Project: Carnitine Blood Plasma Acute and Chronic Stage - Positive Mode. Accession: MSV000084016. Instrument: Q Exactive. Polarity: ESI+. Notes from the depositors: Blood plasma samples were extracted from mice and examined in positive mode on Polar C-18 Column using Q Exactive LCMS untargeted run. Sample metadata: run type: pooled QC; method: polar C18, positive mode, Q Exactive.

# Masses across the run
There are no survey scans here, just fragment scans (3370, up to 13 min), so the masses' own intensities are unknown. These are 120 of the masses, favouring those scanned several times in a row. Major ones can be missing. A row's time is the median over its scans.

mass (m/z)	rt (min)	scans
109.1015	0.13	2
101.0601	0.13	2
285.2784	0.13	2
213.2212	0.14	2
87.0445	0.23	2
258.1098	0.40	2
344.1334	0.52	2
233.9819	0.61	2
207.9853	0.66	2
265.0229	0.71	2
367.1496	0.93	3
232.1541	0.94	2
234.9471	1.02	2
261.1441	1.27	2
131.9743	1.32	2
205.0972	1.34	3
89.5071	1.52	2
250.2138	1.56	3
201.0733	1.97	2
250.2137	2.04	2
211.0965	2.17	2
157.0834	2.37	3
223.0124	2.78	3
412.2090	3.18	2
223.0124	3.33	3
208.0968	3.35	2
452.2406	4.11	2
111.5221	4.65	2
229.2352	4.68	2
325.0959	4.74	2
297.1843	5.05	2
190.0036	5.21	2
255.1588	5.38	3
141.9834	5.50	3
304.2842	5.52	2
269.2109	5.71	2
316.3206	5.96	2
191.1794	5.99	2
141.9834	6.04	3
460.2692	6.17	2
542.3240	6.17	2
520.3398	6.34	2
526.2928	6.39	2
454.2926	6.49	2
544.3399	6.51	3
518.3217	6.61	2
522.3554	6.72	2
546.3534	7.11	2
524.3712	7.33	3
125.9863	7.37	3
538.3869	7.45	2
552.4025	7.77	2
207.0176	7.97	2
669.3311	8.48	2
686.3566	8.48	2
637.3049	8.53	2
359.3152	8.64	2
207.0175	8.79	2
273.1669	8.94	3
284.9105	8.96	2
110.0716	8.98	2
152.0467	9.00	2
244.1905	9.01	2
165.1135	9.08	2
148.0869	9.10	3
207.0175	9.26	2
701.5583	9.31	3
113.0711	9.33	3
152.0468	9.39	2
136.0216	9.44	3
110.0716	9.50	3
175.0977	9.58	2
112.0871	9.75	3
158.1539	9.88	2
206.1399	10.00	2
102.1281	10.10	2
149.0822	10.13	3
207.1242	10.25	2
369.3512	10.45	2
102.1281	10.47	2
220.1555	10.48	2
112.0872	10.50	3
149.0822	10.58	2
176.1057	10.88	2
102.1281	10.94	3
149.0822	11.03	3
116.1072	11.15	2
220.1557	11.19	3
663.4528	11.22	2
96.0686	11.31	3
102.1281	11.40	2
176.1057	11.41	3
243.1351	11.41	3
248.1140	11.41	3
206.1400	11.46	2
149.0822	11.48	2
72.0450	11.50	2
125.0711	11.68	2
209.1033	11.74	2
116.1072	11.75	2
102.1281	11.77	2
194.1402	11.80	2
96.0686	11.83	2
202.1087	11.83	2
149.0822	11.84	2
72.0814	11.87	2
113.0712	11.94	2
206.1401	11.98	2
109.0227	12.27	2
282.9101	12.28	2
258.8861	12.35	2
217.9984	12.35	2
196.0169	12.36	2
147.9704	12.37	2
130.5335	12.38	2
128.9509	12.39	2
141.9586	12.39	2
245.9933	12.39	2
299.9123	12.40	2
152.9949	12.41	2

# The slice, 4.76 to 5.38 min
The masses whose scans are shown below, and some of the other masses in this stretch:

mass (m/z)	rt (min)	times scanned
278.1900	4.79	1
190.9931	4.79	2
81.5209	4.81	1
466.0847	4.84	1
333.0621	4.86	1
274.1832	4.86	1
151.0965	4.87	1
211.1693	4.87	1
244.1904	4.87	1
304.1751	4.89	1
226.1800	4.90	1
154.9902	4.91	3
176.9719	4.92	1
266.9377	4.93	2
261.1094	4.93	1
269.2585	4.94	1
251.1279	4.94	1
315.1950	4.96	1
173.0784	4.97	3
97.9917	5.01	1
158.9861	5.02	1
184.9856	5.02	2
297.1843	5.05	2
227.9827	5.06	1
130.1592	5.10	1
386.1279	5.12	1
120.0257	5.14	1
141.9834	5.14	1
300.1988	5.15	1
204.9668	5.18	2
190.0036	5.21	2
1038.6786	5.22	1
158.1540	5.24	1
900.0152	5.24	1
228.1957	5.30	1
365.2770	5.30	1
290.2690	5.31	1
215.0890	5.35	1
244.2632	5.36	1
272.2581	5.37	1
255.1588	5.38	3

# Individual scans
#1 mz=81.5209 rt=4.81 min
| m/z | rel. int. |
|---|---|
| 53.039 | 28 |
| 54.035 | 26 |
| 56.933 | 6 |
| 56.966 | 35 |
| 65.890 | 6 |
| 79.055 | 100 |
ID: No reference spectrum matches. No confident formula.

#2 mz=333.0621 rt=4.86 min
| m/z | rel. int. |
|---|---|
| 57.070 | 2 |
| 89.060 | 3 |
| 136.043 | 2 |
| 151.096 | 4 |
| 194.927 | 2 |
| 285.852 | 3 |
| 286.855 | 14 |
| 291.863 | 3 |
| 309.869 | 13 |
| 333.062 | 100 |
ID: Reads as inorganic or metal-containing ion. Estimated probability 0.80.

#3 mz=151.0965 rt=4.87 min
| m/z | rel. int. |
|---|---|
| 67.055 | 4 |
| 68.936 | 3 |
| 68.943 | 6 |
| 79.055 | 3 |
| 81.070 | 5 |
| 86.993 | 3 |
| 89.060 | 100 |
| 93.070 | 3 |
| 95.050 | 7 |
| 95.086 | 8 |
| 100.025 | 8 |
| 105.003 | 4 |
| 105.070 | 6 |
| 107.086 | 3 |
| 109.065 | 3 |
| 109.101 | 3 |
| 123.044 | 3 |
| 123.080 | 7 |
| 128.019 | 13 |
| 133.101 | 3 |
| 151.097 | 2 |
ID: [M+H]+ of C6H14O4, probably Triethylene glycol, OCCOCCOCCO. Estimated probability 0.79. Class: Organooxygen compounds.
Annotated peaks:
  151.097 C6H15O4+ precursor
  89.060 C4H9O2+ (*CCOCCO)
  67.055 C5H7+
Ranked candidates for C6H14O4 [M+H]+:
  Triethylene glycol, OCCOCCOCCO: 79%
  none of these: 21%

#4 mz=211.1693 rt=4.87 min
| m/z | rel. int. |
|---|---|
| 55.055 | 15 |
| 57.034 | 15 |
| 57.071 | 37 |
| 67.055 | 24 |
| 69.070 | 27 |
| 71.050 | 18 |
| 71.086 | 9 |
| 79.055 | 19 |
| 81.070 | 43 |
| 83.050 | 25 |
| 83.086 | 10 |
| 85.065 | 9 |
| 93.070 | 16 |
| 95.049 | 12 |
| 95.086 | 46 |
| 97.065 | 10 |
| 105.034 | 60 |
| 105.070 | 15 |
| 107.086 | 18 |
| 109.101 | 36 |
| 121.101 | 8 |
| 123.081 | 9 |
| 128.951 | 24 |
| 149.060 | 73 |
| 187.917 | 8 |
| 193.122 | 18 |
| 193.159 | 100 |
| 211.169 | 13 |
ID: Likely formula C13H22O2 ([M+H]+, ion C13H23O2+). Estimated probability 0.90.
Annotated peaks:
  211.169 C13H23O2+ precursor
  193.159 C13H21O+ loss of H2O
  123.081 C8H11O+ loss of C5H12O
  121.101 C9H13+ loss of C4H10O2
  109.101 C8H13+
  107.086 C8H11+
  105.070 C8H9+
  97.065 C6H9O+
  95.086 C7H11+
  95.049 C6H7O+
  93.070 C7H9+
  85.065 C5H9O+
  83.086 C6H11+
  83.050 C5H7O+
  81.070 C6H9+
  79.055 C6H7+
  71.086 C5H11+
  71.050 C4H7O+
  69.070 C5H9+
  67.055 C5H7+
  57.071 C4H9+
  57.034 C3H5O+
  55.055 C4H7+
Ranked candidates for C13H22O2 [M+H]+:
  Neryl propionate, CCC(=O)OCC=C(C)CCC=C(C)C: 41%
  [(2E,5Z)-undeca-2,5-dienyl] acetate, CCCCCC=CCC=CCOC(C)=O: 7%
  CCCCCC=CC=CCOC(=O)CC (in silico): 4%
  none of these: 48%

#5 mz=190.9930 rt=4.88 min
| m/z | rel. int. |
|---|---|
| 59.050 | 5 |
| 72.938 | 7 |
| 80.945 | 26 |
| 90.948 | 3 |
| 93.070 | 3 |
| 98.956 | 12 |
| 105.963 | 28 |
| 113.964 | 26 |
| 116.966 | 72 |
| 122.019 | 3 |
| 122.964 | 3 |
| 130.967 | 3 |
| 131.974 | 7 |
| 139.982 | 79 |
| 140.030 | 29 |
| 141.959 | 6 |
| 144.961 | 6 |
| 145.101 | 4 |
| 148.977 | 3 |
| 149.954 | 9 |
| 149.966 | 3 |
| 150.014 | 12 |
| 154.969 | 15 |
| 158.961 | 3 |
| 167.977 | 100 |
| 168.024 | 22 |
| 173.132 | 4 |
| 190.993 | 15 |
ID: Reads as inorganic or metal-containing ion. Estimated probability 0.80.

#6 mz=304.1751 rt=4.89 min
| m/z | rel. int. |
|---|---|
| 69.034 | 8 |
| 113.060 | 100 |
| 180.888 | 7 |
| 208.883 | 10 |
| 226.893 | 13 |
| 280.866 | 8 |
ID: [M+NH4]+ of C14H22O6, probably C=C(C)C(=O)OCCOCCOCCOC(=O)C(=C)C. Estimated probability 0.74.
Annotated peaks:
  113.060 C6H9O2+ (*CCOC(=O)C(=C)C)
  69.034 C4H5O+ (*C(=O)C(=C)C)
Ranked candidates for C14H22O6 [M+NH4]+:
  C=C(C)C(=O)OCCOCCOCCOC(=O)C(=C)C: 74%
  none of these: 26%

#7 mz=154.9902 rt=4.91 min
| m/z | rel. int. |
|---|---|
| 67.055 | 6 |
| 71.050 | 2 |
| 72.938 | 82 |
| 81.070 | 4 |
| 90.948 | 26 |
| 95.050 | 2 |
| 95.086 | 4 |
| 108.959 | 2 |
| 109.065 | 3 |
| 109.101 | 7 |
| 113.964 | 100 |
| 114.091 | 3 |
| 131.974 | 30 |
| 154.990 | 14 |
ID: Reads as inorganic or metal-containing ion. Estimated probability 0.80.

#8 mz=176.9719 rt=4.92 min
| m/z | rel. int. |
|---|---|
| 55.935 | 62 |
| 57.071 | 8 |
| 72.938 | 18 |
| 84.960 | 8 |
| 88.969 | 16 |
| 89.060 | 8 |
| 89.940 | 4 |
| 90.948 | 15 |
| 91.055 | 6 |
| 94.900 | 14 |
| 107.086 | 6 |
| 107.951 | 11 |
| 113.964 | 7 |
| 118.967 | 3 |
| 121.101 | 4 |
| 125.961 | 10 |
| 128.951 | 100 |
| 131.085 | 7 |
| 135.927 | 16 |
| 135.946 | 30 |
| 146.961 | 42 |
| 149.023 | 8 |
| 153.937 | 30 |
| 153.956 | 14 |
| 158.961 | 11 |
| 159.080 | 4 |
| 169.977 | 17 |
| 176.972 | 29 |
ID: Reads as inorganic or metal-containing ion. Estimated probability 0.80.

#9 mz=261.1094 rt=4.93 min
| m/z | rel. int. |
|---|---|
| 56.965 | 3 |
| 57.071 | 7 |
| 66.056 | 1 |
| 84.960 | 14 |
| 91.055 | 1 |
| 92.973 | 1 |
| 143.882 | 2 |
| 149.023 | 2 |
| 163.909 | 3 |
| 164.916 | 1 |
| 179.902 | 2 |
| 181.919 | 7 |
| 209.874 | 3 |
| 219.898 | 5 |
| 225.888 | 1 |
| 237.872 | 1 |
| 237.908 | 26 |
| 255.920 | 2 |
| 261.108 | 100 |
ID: Reads as inorganic or metal-containing ion. Estimated probability 0.80.

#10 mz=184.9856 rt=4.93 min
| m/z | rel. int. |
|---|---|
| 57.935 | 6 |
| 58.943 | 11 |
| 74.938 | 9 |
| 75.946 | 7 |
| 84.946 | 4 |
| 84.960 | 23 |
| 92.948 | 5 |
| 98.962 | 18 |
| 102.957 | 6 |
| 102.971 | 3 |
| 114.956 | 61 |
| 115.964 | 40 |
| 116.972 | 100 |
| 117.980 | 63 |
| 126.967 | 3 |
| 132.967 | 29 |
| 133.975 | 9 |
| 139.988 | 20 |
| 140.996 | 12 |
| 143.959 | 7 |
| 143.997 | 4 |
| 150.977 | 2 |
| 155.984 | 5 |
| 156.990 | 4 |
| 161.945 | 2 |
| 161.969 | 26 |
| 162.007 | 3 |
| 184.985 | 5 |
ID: Reads as inorganic or metal-containing ion. Estimated probability 0.80.

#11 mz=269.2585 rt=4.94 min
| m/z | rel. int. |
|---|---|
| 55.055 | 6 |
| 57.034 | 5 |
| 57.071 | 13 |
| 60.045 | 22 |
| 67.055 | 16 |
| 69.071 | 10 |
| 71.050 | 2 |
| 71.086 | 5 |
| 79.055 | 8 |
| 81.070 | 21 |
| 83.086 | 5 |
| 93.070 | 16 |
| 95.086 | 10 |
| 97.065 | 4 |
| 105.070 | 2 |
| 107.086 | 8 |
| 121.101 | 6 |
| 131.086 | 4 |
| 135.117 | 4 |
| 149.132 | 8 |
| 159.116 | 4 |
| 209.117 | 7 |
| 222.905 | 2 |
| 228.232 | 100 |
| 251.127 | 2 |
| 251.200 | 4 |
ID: Tentative composition C16H33N2O+. This ion alone may not settle the call. Estimated probability 0.56.
Annotated peaks:
  228.232 C14H30NO+ loss of C2H3N
  135.117 C10H15+
  121.101 C9H13+
  107.086 C8H11+
  97.065 C6H9O+
  95.086 C7H11+
  93.070 C7H9+
  83.086 C6H11+
  81.070 C6H9+
  79.055 C6H7+
  71.086 C5H11+
  69.071 C5H9+
  67.055 C5H7+
  60.045 C2H6NO+
  57.071 C4H9+
  57.034 C3H5O+
  55.055 C4H7+

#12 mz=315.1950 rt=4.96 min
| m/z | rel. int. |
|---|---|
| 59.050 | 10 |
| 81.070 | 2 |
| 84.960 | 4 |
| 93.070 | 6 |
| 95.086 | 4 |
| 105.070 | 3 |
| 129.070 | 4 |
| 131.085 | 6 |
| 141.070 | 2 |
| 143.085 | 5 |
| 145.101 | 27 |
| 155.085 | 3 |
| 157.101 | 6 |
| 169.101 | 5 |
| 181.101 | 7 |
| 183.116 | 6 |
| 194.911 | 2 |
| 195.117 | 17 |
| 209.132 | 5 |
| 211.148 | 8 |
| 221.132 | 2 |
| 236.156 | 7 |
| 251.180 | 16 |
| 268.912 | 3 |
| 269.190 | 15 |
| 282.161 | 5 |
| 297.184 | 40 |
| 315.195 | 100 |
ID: Ion formula C20H27O3+; adduct and structure open. Estimated probability 1.00. Class: Prenol lipids.
Annotated peaks:
  315.195 C20H27O3+ precursor
  282.161 C19H22O2+•
  269.190 C19H25O+ loss of CH2O2
  251.180 C19H23+ loss of CH2O2 + H2O
  236.156 C18H20+•
  221.132 C17H17+
  211.148 C16H19+
  209.132 C16H17+
  195.117 C15H15+
  181.101 C14H13+
  169.101 C13H13+
  157.101 C12H13+
  155.085 C12H11+
  145.101 C11H13+
  143.085 C11H11+
  141.070 C11H9+
  131.085 C10H11+
  129.070 C10H9+
  105.070 C8H9+
  95.086 C7H11+
  93.070 C7H9+
  81.070 C6H9+
  59.050 C3H7O+
Ranked candidates:
  CC(C)(O)c1ccc2c(c1)C(O)CC1C(C)(C(=O)O)CCCC21C as [M+H-H2O]+: 27%
  15-Hydroxy-6-en-dehydroabietic acid, CC(C)(O)c1ccc2c(c1)C=CC1C(C)(C(=O)O)CCCC21C as [M+H]+: 4%
  CC(C)(O)c1ccc2c(c1)CCC1C(C)(C(=O)O)CCC(O)C21C as [M+H-H2O]+: 3%
  none of these: 66%

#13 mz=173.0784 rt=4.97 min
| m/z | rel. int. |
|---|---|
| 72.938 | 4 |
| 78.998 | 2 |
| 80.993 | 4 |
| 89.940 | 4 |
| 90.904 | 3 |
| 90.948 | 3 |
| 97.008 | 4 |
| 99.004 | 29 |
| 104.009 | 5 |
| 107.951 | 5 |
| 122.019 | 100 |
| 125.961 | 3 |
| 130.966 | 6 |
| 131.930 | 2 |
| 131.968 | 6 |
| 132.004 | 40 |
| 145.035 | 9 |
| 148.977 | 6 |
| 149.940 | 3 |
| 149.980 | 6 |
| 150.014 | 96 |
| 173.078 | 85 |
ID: Ion formula C6H14NaO4+; adduct and structure open. This ion alone may not settle the call. Some main peaks are unassigned, so the spectrum may be mixed.

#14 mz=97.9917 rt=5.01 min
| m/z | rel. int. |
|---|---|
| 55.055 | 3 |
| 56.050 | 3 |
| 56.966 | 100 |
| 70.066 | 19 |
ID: Reads as inorganic or metal-containing ion. Estimated probability 0.80.

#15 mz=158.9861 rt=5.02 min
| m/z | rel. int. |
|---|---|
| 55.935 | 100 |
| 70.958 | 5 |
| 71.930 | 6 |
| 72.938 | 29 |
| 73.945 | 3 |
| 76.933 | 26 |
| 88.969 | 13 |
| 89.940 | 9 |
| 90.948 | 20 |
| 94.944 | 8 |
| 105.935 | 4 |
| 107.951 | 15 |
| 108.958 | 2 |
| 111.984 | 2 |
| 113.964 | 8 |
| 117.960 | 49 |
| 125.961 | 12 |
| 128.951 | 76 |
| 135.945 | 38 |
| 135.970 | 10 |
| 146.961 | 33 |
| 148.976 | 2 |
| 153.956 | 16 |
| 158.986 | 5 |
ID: Reads as inorganic or metal-containing ion. Estimated probability 0.80.

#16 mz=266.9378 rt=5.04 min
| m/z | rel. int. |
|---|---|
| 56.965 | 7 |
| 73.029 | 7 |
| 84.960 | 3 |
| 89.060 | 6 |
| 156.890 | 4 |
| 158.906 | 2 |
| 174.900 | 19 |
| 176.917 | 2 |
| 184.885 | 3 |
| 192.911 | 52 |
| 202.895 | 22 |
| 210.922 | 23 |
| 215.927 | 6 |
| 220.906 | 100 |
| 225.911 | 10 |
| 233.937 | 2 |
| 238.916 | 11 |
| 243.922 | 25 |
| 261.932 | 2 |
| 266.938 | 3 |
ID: Reads as inorganic or metal-containing ion. Estimated probability 0.80.

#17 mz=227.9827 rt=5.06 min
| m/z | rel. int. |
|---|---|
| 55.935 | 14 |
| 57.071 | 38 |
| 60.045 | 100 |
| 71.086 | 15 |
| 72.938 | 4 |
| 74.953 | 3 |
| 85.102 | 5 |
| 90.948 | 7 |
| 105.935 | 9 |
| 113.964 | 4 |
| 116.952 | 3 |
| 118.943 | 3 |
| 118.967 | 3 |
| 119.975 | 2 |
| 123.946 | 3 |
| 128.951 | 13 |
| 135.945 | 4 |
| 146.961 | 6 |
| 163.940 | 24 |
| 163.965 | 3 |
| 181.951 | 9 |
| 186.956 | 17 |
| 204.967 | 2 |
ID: Reads as inorganic or metal-containing ion. A better scan would help confirm this. Estimated probability 0.78.

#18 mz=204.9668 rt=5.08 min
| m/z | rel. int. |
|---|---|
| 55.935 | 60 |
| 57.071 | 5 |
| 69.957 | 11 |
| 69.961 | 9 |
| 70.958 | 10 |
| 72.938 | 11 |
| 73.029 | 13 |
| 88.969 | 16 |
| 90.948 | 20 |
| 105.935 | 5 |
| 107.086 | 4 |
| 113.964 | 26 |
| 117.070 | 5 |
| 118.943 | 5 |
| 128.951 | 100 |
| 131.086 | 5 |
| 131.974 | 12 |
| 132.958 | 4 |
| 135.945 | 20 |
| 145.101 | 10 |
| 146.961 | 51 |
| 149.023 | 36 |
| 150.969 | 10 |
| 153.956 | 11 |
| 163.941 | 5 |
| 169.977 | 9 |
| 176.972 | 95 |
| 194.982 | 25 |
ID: Reads as inorganic or metal-containing ion. Estimated probability 0.80.

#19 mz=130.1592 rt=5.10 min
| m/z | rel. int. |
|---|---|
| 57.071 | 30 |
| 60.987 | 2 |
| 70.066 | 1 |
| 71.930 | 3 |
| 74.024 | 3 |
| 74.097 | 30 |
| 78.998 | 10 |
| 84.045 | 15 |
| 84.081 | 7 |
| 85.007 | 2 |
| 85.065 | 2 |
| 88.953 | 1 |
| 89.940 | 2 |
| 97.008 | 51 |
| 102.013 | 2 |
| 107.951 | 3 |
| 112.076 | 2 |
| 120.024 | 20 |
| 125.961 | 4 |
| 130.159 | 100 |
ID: Tentative composition C8H20N+.

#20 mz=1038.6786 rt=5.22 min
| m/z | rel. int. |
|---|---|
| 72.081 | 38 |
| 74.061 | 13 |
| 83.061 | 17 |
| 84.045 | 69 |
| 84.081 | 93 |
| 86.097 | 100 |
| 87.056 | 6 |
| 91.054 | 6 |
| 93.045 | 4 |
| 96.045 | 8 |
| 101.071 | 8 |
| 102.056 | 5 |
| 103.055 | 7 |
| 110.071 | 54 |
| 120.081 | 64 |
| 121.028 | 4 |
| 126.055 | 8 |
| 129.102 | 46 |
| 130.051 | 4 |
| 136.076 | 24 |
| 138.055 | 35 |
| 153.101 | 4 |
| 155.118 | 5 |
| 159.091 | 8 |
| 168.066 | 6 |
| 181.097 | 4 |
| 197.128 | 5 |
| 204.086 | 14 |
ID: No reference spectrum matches. No confident formula. Fragments with one fitting formula: 136.076 C8H10NO+, 129.102 C6H13N2O+, 120.081 C8H10N+, 110.071 C5H8N3+, 103.055 C8H7+, 102.056 C4H8NO2+, 101.071 C4H9N2O+, 96.045 C5H6NO+, 91.054 C7H7+, 87.056 C3H7N2O+, 86.097 C5H12N+, 84.081 C5H10N+, 84.045 C4H6NO+, 83.061 C4H7N2+, 74.061 C3H8NO+, 72.081 C4H10N+.

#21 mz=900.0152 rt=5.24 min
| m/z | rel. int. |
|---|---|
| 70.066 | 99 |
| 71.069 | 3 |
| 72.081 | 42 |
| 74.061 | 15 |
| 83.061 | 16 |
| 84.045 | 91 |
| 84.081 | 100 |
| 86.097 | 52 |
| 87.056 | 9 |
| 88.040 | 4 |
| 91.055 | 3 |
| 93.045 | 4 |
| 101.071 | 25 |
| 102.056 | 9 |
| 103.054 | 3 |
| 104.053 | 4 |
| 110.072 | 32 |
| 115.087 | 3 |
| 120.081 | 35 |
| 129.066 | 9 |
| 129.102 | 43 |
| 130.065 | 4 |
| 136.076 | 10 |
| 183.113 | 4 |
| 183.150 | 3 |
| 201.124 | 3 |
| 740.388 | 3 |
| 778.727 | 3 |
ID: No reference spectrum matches. No confident formula. Fragments with one fitting formula: 129.102 C6H13N2O+, 129.066 C5H9N2O2+, 120.081 C8H10N+, 110.072 C5H8N3+, 102.056 C4H8NO2+, 101.071 C4H9N2O+, 87.056 C3H7N2O+, 86.097 C5H12N+, 84.081 C5H10N+, 84.045 C4H6NO+, 83.061 C4H7N2+, 74.061 C3H8NO+, 72.081 C4H10N+, 70.066 C4H8N+.

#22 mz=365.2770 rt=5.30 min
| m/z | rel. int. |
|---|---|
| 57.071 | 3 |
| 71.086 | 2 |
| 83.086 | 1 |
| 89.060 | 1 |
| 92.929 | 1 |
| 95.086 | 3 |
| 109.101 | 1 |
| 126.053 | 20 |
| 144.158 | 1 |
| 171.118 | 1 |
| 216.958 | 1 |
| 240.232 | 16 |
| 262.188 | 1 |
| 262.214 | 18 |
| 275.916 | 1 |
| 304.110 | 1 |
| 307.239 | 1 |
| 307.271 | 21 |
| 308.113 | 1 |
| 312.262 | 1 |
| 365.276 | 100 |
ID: Ion formula C19H38N2NaO3+; adduct and structure open. Estimated probability 0.98. Class: Carboxylic acids and derivatives.
Annotated peaks:
  365.276 C19H38N2NaO3+ precursor
  262.214 C15H29NNaO+
  240.232 C15H30NO+
  126.053 C4H9NNaO2+
  109.101 C8H13+
  95.086 C7H11+
  71.086 C5H11+
  57.071 C4H9+

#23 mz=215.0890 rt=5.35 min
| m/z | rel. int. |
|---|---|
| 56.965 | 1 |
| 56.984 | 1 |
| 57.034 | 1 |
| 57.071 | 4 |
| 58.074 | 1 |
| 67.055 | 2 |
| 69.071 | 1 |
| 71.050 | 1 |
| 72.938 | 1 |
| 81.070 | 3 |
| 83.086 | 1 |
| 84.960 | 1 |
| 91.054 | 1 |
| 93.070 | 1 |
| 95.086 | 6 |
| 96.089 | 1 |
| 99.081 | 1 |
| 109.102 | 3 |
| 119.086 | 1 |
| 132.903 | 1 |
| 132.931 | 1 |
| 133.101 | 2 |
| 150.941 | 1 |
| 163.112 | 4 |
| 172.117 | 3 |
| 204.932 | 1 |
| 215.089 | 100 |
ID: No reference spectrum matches. No confident formula. Fragments with one fitting formula: 99.081 C6H11O+, 91.054 C7H7+, 83.086 C6H11+, 71.050 C4H7O+, 69.071 C5H9+, 57.071 C4H9+.

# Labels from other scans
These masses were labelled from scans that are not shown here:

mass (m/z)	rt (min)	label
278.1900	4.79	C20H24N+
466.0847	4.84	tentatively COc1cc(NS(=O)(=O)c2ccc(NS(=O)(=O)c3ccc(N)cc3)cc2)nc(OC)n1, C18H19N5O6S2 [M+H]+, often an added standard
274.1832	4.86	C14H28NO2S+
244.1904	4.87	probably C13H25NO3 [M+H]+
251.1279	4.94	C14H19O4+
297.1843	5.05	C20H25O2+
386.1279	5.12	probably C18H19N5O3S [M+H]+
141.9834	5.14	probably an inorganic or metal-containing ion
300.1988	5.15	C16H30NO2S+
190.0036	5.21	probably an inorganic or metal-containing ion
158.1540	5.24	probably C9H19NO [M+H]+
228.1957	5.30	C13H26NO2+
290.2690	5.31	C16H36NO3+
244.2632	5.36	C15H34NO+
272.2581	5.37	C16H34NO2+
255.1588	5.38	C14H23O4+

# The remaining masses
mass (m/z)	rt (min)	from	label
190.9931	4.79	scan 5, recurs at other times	probably an inorganic or metal-containing ion (perhaps background, or a peak's tail)
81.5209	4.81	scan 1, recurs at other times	unassigned (perhaps background, or a peak's tail)
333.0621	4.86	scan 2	probably an inorganic or metal-containing ion
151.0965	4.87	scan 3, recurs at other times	likely Triethylene glycol, C6H14O4 [M+H]+, usually a lab contaminant (perhaps background, or a peak's tail)
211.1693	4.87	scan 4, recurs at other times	probably C13H22O2 [M+H]+ (perhaps background, or a peak's tail)
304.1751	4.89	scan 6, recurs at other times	likely C=C(C)C(=O)OCCOCCOCCOC(=O)C(=C)C, C14H22O6 [M+NH4]+, usually a lab contaminant (perhaps background, or a peak's tail)
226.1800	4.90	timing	probably [M+H-H2O]+ of the molecule that gives 244.1904 (C13H25NO3)
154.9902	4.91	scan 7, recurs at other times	probably an inorganic or metal-containing ion (perhaps background, or a peak's tail)
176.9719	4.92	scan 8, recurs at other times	probably an inorganic or metal-containing ion (perhaps background, or a peak's tail)
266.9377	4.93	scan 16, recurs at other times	probably an inorganic or metal-containing ion (perhaps background, or a peak's tail)
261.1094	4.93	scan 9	probably an inorganic or metal-containing ion
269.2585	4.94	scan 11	tentatively C16H33N2O+
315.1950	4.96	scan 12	C20H27O3+
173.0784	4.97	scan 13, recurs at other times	probably C6H14NaO4+ (the spectrum may be mixed) (perhaps background, or a peak's tail)
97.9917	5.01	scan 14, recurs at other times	probably an inorganic or metal-containing ion (perhaps background, or a peak's tail)
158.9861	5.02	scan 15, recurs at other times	probably an inorganic or metal-containing ion (perhaps background, or a peak's tail)
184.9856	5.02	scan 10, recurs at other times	probably an inorganic or metal-containing ion (perhaps background, or a peak's tail)
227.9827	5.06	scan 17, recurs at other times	probably an inorganic or metal-containing ion (perhaps background, or a peak's tail)
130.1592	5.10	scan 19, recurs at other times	tentatively C8H20N+ (perhaps background, or a peak's tail)
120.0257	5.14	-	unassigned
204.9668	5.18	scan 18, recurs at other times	probably an inorganic or metal-containing ion (perhaps background, or a peak's tail)
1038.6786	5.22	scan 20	unassigned
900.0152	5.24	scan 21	unassigned
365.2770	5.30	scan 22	C19H38N2NaO3+
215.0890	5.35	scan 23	unassigned

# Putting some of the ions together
- At 4.87 min, 2 masses probably come from one molecule, C13H25NO3: 244.1904 [M+H]+ and 226.1800 [M+H-H2O]+.